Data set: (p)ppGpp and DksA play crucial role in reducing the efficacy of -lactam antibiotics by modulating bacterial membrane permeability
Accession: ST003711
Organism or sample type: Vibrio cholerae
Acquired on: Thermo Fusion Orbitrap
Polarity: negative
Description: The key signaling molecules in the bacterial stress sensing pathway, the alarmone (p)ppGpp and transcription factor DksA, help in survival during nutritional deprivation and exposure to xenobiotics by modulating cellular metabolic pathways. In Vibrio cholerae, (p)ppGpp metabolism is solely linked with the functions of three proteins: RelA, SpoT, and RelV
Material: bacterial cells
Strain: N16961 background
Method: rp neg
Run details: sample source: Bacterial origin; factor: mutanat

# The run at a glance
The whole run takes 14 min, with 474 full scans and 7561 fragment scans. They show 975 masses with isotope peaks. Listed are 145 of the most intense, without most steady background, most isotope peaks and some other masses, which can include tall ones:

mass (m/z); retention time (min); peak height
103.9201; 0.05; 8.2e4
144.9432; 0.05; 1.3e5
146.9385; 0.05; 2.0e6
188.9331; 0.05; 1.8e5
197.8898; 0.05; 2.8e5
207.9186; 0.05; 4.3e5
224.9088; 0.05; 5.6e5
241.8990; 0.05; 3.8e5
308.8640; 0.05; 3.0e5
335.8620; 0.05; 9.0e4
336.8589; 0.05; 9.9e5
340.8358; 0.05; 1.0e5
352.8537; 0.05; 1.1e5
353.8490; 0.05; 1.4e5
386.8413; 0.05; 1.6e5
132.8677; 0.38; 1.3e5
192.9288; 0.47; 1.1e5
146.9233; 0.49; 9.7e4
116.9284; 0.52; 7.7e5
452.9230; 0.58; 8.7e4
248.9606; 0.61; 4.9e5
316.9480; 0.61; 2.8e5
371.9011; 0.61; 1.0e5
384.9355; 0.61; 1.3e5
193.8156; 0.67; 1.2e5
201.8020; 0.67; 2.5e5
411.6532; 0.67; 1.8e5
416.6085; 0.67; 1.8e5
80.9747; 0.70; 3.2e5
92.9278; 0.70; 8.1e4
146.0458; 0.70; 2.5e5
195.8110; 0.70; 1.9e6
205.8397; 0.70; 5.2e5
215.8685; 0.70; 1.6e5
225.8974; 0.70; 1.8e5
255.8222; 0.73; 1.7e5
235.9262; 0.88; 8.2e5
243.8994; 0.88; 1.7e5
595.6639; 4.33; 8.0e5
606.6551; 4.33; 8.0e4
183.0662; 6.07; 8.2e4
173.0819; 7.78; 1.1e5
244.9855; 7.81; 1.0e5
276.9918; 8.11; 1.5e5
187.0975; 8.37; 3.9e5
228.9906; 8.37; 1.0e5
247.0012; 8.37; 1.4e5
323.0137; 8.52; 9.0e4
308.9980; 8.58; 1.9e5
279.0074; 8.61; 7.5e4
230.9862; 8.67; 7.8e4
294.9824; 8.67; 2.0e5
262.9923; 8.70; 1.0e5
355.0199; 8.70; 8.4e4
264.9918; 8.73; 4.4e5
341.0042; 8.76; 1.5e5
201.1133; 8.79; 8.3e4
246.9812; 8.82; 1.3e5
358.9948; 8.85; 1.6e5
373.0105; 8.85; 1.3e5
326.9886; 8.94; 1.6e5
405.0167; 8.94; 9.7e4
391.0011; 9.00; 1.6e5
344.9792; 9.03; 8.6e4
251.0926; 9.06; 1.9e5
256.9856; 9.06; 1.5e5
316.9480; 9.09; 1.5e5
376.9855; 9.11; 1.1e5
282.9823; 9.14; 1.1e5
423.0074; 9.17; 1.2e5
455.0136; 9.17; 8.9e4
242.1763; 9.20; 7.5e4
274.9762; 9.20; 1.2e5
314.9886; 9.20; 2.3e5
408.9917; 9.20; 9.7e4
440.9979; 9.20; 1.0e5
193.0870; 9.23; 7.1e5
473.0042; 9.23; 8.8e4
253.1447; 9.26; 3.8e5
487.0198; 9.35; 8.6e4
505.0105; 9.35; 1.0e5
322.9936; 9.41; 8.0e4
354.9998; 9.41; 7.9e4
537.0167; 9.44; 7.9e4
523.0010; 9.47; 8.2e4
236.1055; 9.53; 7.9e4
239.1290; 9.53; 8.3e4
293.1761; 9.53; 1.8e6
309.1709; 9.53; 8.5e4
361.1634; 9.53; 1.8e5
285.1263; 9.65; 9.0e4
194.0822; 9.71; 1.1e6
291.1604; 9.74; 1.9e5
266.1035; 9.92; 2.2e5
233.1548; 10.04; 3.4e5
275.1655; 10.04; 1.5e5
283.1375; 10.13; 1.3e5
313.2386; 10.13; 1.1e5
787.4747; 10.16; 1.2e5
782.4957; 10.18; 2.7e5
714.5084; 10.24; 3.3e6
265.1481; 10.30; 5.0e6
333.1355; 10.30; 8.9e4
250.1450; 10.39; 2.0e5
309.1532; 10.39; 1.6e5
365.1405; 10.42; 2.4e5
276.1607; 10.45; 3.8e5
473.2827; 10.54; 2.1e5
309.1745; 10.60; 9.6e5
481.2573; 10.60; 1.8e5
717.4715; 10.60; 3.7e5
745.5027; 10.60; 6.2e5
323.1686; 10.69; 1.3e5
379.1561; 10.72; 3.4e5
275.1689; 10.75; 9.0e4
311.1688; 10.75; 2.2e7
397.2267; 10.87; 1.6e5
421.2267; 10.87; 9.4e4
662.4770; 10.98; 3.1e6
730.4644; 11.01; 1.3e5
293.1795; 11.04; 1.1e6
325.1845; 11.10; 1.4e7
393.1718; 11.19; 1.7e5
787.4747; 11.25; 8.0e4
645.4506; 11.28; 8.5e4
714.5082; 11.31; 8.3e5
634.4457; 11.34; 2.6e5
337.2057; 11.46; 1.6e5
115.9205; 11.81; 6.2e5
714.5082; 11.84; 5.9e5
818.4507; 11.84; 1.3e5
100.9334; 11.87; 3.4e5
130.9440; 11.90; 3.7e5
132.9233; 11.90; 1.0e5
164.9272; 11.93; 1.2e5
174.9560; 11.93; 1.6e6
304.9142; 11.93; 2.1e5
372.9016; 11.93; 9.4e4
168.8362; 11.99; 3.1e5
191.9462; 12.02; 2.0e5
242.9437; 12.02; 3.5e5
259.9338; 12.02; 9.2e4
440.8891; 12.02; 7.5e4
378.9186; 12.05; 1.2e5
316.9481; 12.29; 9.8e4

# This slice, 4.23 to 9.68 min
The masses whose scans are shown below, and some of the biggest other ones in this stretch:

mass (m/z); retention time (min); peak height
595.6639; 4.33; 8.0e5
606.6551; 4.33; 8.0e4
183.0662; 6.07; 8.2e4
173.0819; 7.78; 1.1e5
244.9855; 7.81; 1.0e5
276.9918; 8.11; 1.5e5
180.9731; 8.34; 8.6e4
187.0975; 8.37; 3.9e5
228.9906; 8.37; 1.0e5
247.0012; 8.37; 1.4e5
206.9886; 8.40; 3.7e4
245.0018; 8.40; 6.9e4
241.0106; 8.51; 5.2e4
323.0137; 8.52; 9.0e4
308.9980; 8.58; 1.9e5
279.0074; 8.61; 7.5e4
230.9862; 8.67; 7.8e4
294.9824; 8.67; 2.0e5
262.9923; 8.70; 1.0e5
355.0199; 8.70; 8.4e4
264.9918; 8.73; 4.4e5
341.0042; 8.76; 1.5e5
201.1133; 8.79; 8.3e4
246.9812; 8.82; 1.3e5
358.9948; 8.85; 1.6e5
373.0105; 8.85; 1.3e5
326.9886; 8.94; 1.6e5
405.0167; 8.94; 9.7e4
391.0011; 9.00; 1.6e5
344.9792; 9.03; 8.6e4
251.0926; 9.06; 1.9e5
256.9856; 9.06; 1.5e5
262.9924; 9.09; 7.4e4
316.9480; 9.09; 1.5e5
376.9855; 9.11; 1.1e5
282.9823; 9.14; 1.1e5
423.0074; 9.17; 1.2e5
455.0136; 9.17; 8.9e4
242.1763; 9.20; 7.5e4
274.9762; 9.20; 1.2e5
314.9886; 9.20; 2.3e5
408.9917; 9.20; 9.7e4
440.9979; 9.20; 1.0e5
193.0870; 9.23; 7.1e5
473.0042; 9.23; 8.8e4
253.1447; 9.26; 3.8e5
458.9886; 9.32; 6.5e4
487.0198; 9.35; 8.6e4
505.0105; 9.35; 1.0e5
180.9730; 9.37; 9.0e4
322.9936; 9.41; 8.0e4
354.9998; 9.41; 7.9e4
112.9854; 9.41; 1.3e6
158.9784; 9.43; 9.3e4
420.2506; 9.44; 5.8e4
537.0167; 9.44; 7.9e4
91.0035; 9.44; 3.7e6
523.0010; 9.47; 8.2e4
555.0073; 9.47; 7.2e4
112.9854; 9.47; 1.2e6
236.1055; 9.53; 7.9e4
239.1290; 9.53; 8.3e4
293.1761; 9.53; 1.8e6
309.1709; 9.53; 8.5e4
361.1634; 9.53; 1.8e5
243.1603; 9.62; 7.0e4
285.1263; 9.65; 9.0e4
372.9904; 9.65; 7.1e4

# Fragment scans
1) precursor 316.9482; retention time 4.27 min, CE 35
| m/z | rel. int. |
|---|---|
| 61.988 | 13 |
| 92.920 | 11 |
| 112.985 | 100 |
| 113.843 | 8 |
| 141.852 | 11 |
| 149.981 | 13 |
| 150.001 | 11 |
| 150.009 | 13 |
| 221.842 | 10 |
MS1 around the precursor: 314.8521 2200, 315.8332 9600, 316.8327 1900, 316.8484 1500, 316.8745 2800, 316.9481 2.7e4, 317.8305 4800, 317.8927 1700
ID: Likely inorganic or metal-containing ion.

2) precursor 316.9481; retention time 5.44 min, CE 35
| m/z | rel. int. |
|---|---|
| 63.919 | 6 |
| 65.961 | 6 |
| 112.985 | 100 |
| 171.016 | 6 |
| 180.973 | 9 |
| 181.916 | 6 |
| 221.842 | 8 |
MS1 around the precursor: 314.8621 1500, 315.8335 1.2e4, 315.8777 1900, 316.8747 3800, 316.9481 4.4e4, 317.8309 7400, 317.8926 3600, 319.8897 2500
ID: Probably not a sample metabolite as such: salt cluster ion, C5H5O10Na4-.

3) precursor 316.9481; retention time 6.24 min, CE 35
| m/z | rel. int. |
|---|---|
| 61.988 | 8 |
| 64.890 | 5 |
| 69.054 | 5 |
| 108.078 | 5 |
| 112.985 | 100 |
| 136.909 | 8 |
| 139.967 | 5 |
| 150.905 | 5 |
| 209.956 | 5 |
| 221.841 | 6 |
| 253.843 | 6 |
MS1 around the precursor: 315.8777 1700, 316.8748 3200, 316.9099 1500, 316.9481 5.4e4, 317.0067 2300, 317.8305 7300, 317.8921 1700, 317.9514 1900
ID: Likely inorganic or metal-containing ion.

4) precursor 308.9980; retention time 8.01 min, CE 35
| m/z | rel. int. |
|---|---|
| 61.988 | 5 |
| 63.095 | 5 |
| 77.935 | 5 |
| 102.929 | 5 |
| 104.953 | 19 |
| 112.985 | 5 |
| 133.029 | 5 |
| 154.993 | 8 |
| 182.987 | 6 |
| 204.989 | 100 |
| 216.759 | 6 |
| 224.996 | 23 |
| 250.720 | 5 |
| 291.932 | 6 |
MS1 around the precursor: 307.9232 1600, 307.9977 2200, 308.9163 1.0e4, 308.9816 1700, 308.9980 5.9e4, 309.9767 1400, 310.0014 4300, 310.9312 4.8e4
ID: Likely formula C6H5F7O2 ([M-H+HCOONa]-, ion C7H5F7NaO4-). Another ion of the same compound would help confirm this.
Assigned peaks: 182.987 C6F5O-; 224.996 C6H3F5NaO2-

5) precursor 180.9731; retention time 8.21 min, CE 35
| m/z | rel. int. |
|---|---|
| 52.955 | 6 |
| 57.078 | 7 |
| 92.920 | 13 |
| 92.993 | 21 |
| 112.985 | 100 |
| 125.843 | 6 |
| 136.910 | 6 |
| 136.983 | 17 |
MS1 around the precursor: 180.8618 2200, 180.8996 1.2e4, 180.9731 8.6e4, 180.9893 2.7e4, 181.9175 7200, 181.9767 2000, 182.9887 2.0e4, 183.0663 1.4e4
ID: The ion is C3HF3NaO4-. Another ion of the same compound would help confirm this.
Assigned peaks: 112.985 C2F3O2-; 136.983 C2HF3NaO2-

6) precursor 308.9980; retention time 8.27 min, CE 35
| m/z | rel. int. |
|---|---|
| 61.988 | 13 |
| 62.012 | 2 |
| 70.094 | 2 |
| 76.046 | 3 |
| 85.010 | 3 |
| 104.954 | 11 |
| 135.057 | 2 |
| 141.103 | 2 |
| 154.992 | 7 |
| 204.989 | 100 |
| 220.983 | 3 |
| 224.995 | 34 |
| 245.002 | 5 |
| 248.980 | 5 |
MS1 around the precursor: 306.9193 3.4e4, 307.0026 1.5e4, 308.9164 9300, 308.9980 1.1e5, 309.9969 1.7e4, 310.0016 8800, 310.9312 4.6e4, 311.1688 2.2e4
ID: The ion is C7H5F7NaO4-. Another ion of the same compound would help confirm this.
Assigned peaks: 224.995 C6H3F5NaO2-; 245.002 C6H4F6NaO2-; 248.980 C7F7O2-

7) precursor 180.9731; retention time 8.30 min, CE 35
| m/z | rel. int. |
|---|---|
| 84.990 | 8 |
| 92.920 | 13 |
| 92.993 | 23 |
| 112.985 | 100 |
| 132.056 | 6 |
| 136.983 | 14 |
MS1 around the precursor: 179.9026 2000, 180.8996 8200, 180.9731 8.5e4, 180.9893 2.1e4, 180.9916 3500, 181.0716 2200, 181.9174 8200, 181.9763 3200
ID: The ion is C3HF3NaO4-. Class: Carboxylic acids and derivatives. Another ion of the same compound would help confirm this.
Assigned peaks: 84.990 CF3O-; 112.985 C2F3O2-; 136.983 C2HF3NaO2-

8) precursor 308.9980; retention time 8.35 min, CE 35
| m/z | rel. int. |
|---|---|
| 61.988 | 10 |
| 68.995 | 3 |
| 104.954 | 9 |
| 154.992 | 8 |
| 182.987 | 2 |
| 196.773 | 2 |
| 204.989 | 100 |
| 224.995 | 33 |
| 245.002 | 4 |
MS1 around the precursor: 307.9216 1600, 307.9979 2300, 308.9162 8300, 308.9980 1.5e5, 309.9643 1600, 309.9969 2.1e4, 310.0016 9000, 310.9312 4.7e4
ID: The ion is C7H5F7NaO4-. Another ion of the same compound would help confirm this.
Assigned peaks: 224.995 C6H3F5NaO2-; 245.002 C6H4F6NaO2-

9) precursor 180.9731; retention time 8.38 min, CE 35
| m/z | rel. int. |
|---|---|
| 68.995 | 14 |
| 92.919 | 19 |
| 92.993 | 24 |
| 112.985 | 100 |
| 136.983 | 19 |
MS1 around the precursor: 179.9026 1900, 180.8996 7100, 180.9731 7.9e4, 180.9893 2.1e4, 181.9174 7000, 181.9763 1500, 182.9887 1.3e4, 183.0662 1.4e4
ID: The ion is C3HF3NaO4-. Class: Carboxylic acids and derivatives. Another ion of the same compound would help confirm this.
Assigned peaks: 68.995 CF3-; 112.985 C2F3O2-; 136.983 C2HF3NaO2-

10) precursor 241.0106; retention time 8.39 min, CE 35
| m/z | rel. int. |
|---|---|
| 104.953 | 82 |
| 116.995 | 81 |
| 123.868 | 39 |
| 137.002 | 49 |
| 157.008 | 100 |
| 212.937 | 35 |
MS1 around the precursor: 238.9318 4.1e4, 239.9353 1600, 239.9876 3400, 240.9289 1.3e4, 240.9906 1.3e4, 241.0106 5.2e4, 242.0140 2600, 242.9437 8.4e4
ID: The ion is C6H4F7O2-.
Assigned peaks: 116.995 C5F3-; 137.002 C5HF4-; 157.008 C5H2F5-

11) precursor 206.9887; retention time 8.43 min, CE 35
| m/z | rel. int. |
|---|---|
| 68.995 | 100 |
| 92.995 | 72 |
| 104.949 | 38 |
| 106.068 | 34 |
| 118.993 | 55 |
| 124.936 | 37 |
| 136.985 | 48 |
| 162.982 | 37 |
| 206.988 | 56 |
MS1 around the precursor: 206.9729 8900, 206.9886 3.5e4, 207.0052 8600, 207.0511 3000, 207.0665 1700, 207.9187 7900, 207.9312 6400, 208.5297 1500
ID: Ion formula probably C5HF6O2-.
Assigned peaks: 68.995 CF3-; 92.995 C3F3-; 118.993 C2F5-; 136.985 C4F3O2-; 162.982 C3F5O2-; 206.988 precursor
Candidates for C5H2F6O2 [M-H]-, with the chance of each: Hexafluoroacetylacetone, O=C(CC(=O)C(F)(F)F)C(F)(F)F: 43%; 1,1,1,5,5,5-hexafluoro-4-hydroxypent-3-en-2-one, O=C(C=C(O)C(F)(F)F)C(F)(F)F: 3%; none of these: 54%

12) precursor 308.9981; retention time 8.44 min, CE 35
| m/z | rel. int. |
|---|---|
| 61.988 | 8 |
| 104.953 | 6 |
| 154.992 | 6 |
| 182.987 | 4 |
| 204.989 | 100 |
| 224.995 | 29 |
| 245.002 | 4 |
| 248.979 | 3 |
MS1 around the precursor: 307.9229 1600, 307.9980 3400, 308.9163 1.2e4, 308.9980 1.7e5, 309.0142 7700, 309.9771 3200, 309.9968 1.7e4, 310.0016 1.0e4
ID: Likely formula C6H5F7O2 ([M-H+HCOONa]-, ion C7H5F7NaO4-). Another ion of the same compound would help confirm this.
Assigned peaks: 224.995 C6H3F5NaO2-

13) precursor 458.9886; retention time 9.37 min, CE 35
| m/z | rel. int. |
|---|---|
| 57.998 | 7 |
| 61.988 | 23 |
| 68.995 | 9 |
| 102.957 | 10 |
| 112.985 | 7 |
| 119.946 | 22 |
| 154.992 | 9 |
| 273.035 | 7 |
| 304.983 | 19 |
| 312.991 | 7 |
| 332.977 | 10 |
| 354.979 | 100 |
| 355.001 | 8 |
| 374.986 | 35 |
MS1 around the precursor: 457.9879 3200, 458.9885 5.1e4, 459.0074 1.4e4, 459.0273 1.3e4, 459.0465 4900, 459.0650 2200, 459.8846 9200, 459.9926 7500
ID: Likely inorganic or metal-containing ion.

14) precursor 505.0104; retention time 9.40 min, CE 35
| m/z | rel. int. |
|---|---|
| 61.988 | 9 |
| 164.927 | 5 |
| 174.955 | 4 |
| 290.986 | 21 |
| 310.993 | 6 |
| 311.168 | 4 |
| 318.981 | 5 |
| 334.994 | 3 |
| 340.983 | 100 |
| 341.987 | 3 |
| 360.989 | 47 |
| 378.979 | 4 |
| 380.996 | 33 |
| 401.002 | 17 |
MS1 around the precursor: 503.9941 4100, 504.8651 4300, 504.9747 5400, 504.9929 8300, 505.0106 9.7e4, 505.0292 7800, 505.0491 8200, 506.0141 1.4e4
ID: Likely inorganic or metal-containing ion.

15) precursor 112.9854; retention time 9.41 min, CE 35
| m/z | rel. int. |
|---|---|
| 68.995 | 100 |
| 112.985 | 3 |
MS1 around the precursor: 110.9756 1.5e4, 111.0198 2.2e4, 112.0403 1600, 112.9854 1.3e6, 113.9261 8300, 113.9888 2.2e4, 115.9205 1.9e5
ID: [M-H]- of C2HF3O2, probably Trifluoroacetic acid, O=C(O)C(F)(F)F. Class: Carboxylic acids and derivatives.
Assigned peaks: 68.995 CF3-; 112.985 precursor
Candidates for C2HF3O2 [M-H]-, with the chance of each: Trifluoroacetic acid, O=C(O)C(F)(F)F: 81%; none of these: 19%

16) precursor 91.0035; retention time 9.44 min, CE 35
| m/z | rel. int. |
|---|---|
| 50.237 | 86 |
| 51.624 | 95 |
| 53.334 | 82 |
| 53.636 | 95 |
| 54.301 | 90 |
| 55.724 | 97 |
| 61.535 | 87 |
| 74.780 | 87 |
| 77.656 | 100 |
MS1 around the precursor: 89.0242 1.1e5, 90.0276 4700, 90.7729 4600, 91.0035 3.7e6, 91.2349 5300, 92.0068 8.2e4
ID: Likely inorganic or metal-containing ion. A better scan would help confirm this.

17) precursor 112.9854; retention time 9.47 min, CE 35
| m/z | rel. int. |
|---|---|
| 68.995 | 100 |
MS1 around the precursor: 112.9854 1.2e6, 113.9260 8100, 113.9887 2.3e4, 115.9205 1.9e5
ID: [M-H]- of C2HF3O2, probably Trifluoroacetic acid, O=C(O)C(F)(F)F. Class: Carboxylic acids and derivatives.
Assigned peaks: 68.995 CF3-
Candidates for C2HF3O2 [M-H]-, with the chance of each: Trifluoroacetic acid, O=C(O)C(F)(F)F: 81%; none of these: 19%

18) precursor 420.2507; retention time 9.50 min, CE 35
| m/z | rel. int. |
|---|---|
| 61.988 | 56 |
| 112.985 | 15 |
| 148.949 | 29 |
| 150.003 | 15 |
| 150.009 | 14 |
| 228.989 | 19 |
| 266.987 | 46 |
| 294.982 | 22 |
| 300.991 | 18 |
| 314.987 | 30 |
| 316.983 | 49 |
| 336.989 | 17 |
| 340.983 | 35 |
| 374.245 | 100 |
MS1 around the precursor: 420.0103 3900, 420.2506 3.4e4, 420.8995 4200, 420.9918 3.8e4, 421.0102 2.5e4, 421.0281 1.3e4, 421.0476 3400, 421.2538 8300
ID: Ion formula probably C22H34N3O5-. Much of the strong signal is not assigned to this ion. The spectrum may be mixed.

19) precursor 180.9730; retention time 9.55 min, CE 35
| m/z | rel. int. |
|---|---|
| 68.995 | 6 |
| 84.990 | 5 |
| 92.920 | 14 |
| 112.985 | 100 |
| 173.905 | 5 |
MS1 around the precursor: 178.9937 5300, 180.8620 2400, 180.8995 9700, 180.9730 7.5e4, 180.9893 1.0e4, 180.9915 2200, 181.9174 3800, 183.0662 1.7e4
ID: Ion formula probably C3HF3NaO4-. Another ion of the same compound would help confirm this.
Assigned peaks: 68.995 CF3-; 84.990 CF3O-; 112.985 C2F3O2-

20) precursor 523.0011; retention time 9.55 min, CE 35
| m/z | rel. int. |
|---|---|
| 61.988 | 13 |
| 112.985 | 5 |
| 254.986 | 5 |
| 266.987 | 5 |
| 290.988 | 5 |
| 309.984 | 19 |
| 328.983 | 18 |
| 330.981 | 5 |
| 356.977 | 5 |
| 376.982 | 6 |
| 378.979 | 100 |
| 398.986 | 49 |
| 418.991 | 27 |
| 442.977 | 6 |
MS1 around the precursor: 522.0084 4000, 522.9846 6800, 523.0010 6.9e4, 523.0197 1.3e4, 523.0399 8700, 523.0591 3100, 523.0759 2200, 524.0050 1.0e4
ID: Likely inorganic or metal-containing ion.

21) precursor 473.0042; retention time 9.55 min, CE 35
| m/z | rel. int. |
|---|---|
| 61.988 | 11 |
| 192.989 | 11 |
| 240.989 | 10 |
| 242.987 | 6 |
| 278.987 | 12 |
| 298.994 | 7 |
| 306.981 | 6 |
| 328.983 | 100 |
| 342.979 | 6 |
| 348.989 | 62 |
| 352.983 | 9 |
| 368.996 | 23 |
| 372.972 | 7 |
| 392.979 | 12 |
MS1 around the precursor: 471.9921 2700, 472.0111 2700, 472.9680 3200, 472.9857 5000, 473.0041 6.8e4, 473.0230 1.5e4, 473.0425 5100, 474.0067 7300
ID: Likely inorganic or metal-containing ion. A better scan would help confirm this.

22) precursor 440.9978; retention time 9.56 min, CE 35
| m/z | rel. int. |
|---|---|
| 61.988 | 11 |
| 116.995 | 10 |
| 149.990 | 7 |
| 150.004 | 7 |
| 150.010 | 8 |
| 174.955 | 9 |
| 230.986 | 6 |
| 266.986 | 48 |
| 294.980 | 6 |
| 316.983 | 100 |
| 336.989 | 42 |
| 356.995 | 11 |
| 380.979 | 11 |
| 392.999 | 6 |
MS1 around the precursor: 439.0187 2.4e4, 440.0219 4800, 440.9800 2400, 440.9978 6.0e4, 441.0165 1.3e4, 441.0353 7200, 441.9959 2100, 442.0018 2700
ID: Likely inorganic or metal-containing ion.

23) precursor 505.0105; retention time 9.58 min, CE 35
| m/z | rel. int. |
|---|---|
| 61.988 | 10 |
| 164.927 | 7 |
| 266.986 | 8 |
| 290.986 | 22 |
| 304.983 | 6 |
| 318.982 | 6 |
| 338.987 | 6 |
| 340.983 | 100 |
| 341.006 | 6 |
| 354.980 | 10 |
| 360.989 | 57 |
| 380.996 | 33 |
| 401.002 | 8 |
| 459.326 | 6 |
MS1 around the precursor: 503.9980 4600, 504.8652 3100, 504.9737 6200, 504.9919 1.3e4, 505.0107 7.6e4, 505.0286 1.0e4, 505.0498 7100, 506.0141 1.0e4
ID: Likely inorganic or metal-containing ion.

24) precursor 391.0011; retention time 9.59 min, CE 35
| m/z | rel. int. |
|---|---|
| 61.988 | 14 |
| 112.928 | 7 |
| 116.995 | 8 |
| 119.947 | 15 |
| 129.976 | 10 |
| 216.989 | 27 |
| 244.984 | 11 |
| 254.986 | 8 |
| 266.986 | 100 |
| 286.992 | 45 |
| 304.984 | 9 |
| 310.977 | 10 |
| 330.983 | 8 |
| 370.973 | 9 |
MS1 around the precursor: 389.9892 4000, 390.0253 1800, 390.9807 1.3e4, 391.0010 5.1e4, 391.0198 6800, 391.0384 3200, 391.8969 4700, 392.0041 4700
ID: Likely inorganic or metal-containing ion. A better scan would help confirm this.

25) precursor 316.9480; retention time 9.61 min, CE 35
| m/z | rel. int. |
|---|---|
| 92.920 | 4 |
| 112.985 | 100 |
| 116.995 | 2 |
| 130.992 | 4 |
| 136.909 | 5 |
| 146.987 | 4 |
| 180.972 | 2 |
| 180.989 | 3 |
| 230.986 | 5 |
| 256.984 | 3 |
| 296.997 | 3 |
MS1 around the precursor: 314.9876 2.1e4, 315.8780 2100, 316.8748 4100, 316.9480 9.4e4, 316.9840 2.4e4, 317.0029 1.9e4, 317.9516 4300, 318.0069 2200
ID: Likely inorganic or metal-containing ion.

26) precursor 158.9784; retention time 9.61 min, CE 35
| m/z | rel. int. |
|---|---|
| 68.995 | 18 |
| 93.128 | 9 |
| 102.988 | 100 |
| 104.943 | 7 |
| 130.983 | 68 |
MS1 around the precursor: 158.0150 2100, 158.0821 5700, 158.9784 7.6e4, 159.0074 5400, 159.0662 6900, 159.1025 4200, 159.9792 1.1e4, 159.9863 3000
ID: Probably not a sample metabolite as such: magnesium adduct ion, MgC3H3O6-. A better scan would help confirm this.

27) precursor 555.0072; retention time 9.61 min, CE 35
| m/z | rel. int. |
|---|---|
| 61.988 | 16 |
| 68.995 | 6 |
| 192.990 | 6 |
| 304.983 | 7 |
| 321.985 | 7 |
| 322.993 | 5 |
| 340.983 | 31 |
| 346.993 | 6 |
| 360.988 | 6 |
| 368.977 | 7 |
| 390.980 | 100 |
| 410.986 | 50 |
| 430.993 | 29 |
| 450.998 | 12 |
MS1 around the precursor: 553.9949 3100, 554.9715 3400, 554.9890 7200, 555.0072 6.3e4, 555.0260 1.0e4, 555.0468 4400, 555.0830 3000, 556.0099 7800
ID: Likely inorganic or metal-containing ion.

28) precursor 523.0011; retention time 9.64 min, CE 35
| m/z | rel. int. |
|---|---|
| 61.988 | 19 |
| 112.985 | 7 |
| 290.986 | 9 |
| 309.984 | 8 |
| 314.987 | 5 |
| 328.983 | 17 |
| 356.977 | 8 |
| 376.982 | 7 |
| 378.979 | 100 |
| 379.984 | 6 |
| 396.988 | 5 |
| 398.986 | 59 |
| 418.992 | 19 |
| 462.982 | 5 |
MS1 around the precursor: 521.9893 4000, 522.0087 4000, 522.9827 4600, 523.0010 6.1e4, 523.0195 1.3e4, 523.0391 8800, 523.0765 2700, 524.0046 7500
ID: Likely inorganic or metal-containing ion.

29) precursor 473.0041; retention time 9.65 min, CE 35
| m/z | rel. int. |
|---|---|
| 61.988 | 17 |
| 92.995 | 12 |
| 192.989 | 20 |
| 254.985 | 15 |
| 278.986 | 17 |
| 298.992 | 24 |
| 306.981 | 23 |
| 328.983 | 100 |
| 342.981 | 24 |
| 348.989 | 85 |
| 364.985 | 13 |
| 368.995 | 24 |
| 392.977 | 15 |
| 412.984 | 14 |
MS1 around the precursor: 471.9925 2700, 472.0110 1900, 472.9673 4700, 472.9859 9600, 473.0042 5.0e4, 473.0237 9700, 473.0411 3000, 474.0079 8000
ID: Likely inorganic or metal-containing ion. A better scan would help confirm this.

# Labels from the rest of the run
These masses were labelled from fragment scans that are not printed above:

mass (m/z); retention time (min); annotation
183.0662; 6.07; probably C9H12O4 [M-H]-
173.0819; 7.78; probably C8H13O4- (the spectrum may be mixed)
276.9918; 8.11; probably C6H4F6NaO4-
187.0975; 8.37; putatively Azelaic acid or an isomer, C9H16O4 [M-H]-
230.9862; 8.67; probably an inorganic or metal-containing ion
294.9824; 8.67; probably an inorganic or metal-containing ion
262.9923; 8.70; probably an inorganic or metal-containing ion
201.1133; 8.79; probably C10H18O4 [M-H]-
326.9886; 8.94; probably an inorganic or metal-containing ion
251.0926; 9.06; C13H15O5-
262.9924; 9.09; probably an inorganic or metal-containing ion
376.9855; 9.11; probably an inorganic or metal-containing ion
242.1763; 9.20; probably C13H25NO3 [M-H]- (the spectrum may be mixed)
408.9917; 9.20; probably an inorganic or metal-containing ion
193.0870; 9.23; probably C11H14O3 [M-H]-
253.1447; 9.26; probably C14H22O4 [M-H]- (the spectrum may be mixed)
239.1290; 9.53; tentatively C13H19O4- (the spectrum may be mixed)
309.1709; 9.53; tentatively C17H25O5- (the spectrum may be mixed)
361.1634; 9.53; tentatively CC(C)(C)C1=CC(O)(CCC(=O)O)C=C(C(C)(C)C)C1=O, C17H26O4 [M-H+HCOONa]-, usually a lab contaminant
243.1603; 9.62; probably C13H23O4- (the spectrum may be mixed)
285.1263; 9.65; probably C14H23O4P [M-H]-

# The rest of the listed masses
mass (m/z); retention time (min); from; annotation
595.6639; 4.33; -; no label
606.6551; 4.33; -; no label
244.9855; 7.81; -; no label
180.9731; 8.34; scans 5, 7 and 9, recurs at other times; probably C3HF3NaO4- (perhaps background, or a peak's tail)
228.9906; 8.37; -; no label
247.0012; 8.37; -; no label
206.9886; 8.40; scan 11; tentatively C5HF6O2-
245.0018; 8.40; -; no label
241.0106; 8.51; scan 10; C6H4F7O2-
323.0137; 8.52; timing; probably [M-H+CH3COONa]- of the molecule that gives 308.9980 (C6H5F7O2)
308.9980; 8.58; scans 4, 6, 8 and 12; probably C6H5F7O2 [M-H+HCOONa]-
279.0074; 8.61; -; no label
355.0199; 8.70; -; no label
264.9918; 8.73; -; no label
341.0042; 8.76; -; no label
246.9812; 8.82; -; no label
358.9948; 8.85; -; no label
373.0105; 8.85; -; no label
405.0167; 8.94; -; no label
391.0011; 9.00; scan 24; probably an inorganic or metal-containing ion
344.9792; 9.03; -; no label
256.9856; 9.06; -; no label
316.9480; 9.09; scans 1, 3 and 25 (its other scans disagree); probably an inorganic or metal-containing ion
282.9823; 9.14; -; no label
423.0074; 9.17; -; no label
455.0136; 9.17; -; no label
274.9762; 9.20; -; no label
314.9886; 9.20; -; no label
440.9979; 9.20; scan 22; probably an inorganic or metal-containing ion
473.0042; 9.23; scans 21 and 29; probably an inorganic or metal-containing ion
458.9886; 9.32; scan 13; probably an inorganic or metal-containing ion
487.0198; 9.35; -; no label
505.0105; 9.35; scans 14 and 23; probably an inorganic or metal-containing ion
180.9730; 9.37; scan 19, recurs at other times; tentatively C3HF3NaO4- (perhaps background, or a peak's tail)
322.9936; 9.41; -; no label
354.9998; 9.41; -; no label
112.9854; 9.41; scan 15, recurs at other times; likely Trifluoroacetic acid, C2HF3O2 [M-H]-, usually a lab contaminant (perhaps background, or a peak's tail)
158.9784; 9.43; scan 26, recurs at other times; probably a magnesium adduct ion (perhaps background, or a peak's tail)
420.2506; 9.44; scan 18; tentatively C22H34N3O5- (the spectrum may be mixed)
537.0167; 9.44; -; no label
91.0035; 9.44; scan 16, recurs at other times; probably an inorganic or metal-containing ion (perhaps background, or a peak's tail)
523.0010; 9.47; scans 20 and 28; probably an inorganic or metal-containing ion
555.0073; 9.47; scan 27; probably an inorganic or metal-containing ion
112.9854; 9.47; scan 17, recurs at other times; likely Trifluoroacetic acid, C2HF3O2 [M-H]-, usually a lab contaminant (perhaps background, or a peak's tail)
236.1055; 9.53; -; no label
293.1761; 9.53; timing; probably [M-H]- of the molecule that gives 361.1634 (tentatively CC(C)(C)C1=CC(O)(CCC(=O)O)C=C(C(C)(C)C)C1=O), usually a lab contaminant
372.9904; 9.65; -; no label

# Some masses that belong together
- At 8.58 min, 2 masses probably come from one molecule, C6H5F7O2: 308.9980 [M-H+HCOONa]- and 323.0137 [M-H+CH3COONa]-.
- At 9.53 min, 2 masses probably come from one molecule, tentatively CC(C)(C)C1=CC(O)(CCC(=O)O)C=C(C(C)(C)C)C1=O (C17H26O4), usually a lab contaminant: 361.1634 [M-H+HCOONa]- and 293.1761 [M-H]-.